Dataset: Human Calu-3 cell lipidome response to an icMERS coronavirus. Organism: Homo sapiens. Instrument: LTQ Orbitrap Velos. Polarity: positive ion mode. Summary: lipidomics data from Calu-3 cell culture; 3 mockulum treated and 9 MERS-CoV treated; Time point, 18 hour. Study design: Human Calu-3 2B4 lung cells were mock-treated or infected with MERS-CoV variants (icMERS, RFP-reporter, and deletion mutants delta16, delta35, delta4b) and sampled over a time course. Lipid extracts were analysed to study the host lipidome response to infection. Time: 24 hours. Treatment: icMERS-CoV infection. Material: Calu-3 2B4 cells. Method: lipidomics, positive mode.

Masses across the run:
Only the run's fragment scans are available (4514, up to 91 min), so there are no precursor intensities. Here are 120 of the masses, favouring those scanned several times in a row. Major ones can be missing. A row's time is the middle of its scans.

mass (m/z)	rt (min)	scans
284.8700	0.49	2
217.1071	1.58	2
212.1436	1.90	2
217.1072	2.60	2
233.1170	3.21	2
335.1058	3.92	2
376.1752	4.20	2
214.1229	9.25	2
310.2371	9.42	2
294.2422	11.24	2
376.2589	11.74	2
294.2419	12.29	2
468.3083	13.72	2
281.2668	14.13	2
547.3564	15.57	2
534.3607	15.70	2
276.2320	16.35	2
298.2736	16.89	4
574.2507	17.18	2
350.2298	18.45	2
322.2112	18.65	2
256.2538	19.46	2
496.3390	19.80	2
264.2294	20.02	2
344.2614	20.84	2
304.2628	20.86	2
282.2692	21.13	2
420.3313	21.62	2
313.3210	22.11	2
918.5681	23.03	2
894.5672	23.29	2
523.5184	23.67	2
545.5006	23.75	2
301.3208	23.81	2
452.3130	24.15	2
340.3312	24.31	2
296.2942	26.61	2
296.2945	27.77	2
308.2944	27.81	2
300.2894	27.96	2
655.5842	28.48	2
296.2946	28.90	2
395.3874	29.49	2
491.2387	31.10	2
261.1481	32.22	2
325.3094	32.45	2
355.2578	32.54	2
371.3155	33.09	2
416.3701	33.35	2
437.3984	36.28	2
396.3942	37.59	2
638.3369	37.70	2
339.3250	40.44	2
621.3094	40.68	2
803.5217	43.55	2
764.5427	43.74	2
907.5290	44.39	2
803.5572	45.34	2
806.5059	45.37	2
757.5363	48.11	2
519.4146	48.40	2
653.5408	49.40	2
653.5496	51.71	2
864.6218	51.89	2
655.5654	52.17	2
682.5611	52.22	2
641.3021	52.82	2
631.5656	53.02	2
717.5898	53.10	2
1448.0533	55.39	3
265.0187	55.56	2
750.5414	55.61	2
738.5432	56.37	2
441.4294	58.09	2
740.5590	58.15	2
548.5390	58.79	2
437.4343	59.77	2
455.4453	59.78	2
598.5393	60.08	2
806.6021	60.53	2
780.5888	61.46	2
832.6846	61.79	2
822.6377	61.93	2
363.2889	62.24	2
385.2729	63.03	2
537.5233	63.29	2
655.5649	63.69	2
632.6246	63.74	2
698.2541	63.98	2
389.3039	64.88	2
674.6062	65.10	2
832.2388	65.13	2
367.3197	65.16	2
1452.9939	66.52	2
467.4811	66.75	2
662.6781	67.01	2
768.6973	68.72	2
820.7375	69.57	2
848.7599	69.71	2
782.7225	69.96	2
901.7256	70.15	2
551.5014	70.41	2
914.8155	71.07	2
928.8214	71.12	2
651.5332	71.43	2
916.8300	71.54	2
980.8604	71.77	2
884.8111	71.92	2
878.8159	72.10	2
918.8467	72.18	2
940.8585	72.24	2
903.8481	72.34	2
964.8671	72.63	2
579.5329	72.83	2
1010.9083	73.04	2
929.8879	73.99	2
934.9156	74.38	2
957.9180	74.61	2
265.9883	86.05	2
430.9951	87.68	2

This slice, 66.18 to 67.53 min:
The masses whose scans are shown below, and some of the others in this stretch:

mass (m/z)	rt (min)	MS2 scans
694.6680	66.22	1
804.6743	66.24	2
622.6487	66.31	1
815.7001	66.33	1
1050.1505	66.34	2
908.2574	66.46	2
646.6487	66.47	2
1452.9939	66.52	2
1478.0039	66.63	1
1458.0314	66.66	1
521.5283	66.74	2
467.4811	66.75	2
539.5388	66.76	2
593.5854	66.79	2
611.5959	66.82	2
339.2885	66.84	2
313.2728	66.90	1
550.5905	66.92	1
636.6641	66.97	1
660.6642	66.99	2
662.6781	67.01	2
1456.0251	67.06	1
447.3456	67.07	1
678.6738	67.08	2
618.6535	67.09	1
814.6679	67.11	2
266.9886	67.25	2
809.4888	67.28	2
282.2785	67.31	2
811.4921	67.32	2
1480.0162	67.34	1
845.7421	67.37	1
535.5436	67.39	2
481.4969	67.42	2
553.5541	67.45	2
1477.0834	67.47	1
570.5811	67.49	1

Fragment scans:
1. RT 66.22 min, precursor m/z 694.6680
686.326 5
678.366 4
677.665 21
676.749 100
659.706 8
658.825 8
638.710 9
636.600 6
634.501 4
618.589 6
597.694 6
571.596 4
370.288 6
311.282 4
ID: Likely inorganic or metal-containing ion. (p = 0.65)

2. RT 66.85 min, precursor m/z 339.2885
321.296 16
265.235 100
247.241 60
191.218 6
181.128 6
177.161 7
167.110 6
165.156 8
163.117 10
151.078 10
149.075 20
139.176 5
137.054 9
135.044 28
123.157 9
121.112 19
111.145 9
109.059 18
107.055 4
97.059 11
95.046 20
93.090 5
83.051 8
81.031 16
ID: Ion formula probably C21H39O3+.

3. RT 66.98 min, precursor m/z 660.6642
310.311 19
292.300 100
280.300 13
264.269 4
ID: Ion formula C44H86NO2+; adduct and structure open. (p = 1.00). Class: Sphingolipids.
Peak formulas, by exact mass: 310.311: C20H40NO+; 292.300: C20H38N+; 280.300: C19H38N+; 264.269: C18H34N+

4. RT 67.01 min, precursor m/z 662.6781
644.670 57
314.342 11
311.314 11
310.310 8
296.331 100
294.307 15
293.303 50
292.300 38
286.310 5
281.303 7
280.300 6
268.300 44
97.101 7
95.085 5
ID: C44H88NO2+; most likely C44H87NO2 as [M+H]+. No structure assigned. (p = 0.85).
Peak formulas, by exact mass: 644.670: C44H86NO+ loss of H2O; 314.342: C20H44NO+; 310.310: C20H40NO+; 296.331: C20H42N+; 292.300: C20H38N+; 286.310: C18H40NO+; 280.300: C19H38N+; 268.300: C18H38N+; 97.101: C7H13+; 95.085: C7H11+
Structure candidates for C44H87NO2 [M+H]+, most likely first: CCCCCCCCC=CCCCCCCCCCCCCCC(=O)NC(C)C(O)CCCCCCCCCCCCCCCCC (in silico) (0.07); N-[(2S,3R)-3-hydroxyoctadecan-2-yl]hexacos-17-enamide, CCCCCCCCC=CCCCCCCCCCCCCCCCC(=O)NC(C)C(O)CCCCCCCCCCCCCCC (0.04); CCCCCCCCC=CCCCCCCCCCCCCCC(=O)NC(CO)CCCCCCCCCCCCCCCCCC (in silico) (0.03); CCCCCCCCC=CCCCCCCCCCCCCCC(=O)NC(CCC)C(O)CCCCCCCCCCCCCCC (in silico) (0.03); other (0.83)

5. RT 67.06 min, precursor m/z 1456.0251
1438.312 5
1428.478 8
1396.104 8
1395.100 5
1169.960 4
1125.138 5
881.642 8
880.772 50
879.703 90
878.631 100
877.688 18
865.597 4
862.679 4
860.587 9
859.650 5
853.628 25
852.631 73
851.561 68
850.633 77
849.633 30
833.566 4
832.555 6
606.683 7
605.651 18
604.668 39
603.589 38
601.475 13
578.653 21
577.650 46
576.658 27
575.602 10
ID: Ion formula probably C81H149O17P2+. Another ion of the same compound would help confirm this. Much of the strong signal is not assigned to this ion.

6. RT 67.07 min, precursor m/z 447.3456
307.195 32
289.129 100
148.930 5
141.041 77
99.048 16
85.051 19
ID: Ion formula probably C28H47O4+. This scan alone may not settle the call. Much of the strong signal is not assigned to this ion.

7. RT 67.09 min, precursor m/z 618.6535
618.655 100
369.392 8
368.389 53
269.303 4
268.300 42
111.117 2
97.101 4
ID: C42H84NO+; most likely C42H83NO as [M+H]+. No structure assigned. (p = 0.72).
Peak formulas, by exact mass: 618.655: C42H84NO+ (precursor); 368.389: C24H50NO+; 268.300: C18H38N+; 111.117: C8H15+; 97.101: C7H13+
Structure candidates for C42H83NO [M+H]+, most likely first: N-[(Z)-octadec-9-enyl]tetracosanamide, CCCCCCCCC=CCCCCCCCCNC(=O)CCCCCCCCCCCCCCCCCCCCCCC (0.50); other (0.50)

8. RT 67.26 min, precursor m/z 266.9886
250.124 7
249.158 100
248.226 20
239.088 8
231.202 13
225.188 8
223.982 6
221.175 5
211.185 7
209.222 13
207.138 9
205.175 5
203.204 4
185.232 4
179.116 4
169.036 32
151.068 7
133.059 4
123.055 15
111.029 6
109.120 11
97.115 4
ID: Likely inorganic or metal-containing ion. This scan alone may not settle the call. (p = 0.78)

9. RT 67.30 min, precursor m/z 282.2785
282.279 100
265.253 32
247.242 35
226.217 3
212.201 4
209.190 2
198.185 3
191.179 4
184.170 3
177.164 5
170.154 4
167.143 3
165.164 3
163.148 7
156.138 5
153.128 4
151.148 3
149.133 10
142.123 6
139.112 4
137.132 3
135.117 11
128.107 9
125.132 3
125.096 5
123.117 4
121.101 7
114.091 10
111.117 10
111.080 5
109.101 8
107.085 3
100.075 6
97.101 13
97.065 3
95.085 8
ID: A weak lead: FA 18:1 amide, C18H35NO, [M+H]+. (p = 0.61).
Peak formulas, by exact mass: 282.279: C18H36NO+ (precursor); 265.253: C18H33O+ loss of NH3; 247.242: C18H31+ loss of H2O + NH3; 226.217: C14H28NO+ loss of C4H8; 212.201: C13H26NO+ loss of C5H10; 209.190: C14H25O+ loss of C4H11N; 198.185: C12H24NO+ loss of C6H12; 184.170: C11H22NO+ loss of C7H14; 170.154: C10H20NO+; 167.143: C11H19O+; 165.164: C12H21+; 156.138: C9H18NO+; 153.128: C10H17O+; 151.148: C11H19+; 149.133: C11H17+; 142.123: C8H16NO+; 139.112: C9H15O+; 137.132: C10H17+; 135.117: C10H15+; 128.107: C7H14NO+; 125.132: C9H17+; 125.096: C8H13O+; 123.117: C9H15+; 121.101: C9H13+; 114.091: C6H12NO+; 111.117: C8H15+; 111.080: C7H11O+; 109.101: C8H13+; 107.085: C8H11+; 100.075: C5H10NO+; 97.101: C7H13+; 97.065: C6H9O+; 95.085: C7H11+

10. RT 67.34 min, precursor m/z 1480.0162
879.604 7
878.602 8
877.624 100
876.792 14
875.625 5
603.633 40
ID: Ion formula probably C81H150NaO17P2+. This scan alone may not settle the call. Much of the strong signal is not assigned to this ion.

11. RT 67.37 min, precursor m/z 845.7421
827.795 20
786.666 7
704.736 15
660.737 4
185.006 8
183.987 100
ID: Ion formula probably C49H102N2O6P+. This scan alone may not settle the call.

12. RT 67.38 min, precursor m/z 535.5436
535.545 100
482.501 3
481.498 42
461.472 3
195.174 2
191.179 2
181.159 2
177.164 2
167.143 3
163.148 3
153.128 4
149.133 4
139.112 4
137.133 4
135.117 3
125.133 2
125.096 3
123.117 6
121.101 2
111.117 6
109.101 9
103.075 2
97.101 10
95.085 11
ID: Likely inorganic or metal-containing ion. This scan alone may not settle the call. (p = 0.75)

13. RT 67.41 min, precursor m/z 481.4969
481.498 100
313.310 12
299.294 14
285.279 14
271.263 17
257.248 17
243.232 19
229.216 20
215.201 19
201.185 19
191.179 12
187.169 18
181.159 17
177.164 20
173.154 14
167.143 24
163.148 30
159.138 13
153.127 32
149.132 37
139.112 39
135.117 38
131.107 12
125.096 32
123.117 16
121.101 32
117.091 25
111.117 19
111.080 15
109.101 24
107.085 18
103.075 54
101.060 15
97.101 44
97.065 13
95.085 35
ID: [M+H]+ of C32H64O2; a weak lead is Methyl hentriacontanoate, CCCCCCCCCCCCCCCCCCCCCCCCCCCCCCC(=O)OC or something close to it. (p = 0.51).
Peak formulas, by exact mass: 481.498: C32H65O2+ (precursor); 313.310: C20H41O2+; 299.294: C19H39O2+; 285.279: C18H37O2+; 271.263: C17H35O2+; 257.248: C16H33O2+; 243.232: C15H31O2+; 229.216: C14H29O2+; 215.201: C13H27O2+; 201.185: C12H25O2+; 191.179: C14H23+; 187.169: C11H23O2+; 181.159: C12H21O+; 177.164: C13H21+; 173.154: C10H21O2+; 167.143: C11H19O+; 163.148: C12H19+; 159.138: C9H19O2+; 153.127: C10H17O+; 149.132: C11H17+; 139.112: C9H15O+; 135.117: C10H15+; 131.107: C7H15O2+; 125.096: C8H13O+; 123.117: C9H15+; 121.101: C9H13+; 117.091: C6H13O2+; 111.117: C8H15+; 111.080: C7H11O+; 109.101: C8H13+; 107.085: C8H11+; 103.075: C5H11O2+; 101.060: C5H9O2+; 97.101: C7H13+; 97.065: C6H9O+; 95.085: C7H11+
Structure candidates for C32H64O2 [M+H]+, most likely first: Methyl hentriacontanoate, CCCCCCCCCCCCCCCCCCCCCCCCCCCCCCC(=O)OC (0.21); ethyl triacontanoate, CCCCCCCCCCCCCCCCCCCCCCCCCCCCCC(=O)OCC (0.05); hexyl hexacosanoate, CCCCCCCCCCCCCCCCCCCCCCCCCC(=O)OCCCCCC (0.04); other (0.70)

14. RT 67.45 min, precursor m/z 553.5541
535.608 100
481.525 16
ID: Likely inorganic or metal-containing ion. (p = 0.65)

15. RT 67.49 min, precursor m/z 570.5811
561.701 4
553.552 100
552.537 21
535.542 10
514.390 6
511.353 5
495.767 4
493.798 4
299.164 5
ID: Ion formula probably C36H76NO3+. This scan alone may not settle the call.

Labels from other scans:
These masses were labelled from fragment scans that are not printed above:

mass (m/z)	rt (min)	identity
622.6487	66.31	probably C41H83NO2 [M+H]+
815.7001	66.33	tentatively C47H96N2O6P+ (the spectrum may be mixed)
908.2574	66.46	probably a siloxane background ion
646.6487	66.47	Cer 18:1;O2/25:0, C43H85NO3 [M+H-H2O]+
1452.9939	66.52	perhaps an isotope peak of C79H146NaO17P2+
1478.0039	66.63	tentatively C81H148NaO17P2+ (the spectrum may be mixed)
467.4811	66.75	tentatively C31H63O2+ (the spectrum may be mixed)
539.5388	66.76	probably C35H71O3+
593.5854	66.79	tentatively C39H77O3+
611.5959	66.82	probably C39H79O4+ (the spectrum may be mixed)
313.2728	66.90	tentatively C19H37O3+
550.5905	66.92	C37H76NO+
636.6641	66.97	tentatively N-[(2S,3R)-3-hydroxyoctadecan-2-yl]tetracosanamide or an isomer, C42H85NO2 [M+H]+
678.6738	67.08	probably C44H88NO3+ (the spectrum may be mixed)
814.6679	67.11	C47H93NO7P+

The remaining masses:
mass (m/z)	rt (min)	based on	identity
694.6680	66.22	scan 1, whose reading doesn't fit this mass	unlabelled
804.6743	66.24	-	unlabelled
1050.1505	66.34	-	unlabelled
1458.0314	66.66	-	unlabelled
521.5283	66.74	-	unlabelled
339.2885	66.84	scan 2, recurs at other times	tentatively C21H39O3+ (perhaps background, or a peak's tail)
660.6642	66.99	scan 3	C44H86NO2+
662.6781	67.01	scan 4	probably C44H87NO2 [M+H]+
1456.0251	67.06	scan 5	tentatively C81H149O17P2+ (the spectrum may be mixed)
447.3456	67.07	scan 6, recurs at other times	tentatively C28H47O4+ (the spectrum may be mixed) (perhaps background, or a peak's tail)
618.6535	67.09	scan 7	probably C42H83NO [M+H]+
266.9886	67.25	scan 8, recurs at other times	probably an inorganic or metal-containing ion (perhaps background, or a peak's tail)
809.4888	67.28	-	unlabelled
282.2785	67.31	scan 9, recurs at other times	tentatively FA 18:1 amide, C18H35NO [M+H]+, usually a lab contaminant (perhaps background, or a peak's tail)
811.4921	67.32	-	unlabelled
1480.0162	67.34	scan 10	tentatively C81H150NaO17P2+ (the spectrum may be mixed)
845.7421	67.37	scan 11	tentatively C49H102N2O6P+
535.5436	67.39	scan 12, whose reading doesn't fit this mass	unlabelled
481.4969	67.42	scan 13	tentatively Methyl hentriacontanoate or an isomer, C32H64O2 [M+H]+
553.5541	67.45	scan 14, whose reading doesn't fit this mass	unlabelled
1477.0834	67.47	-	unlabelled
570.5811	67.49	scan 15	tentatively C36H76NO3+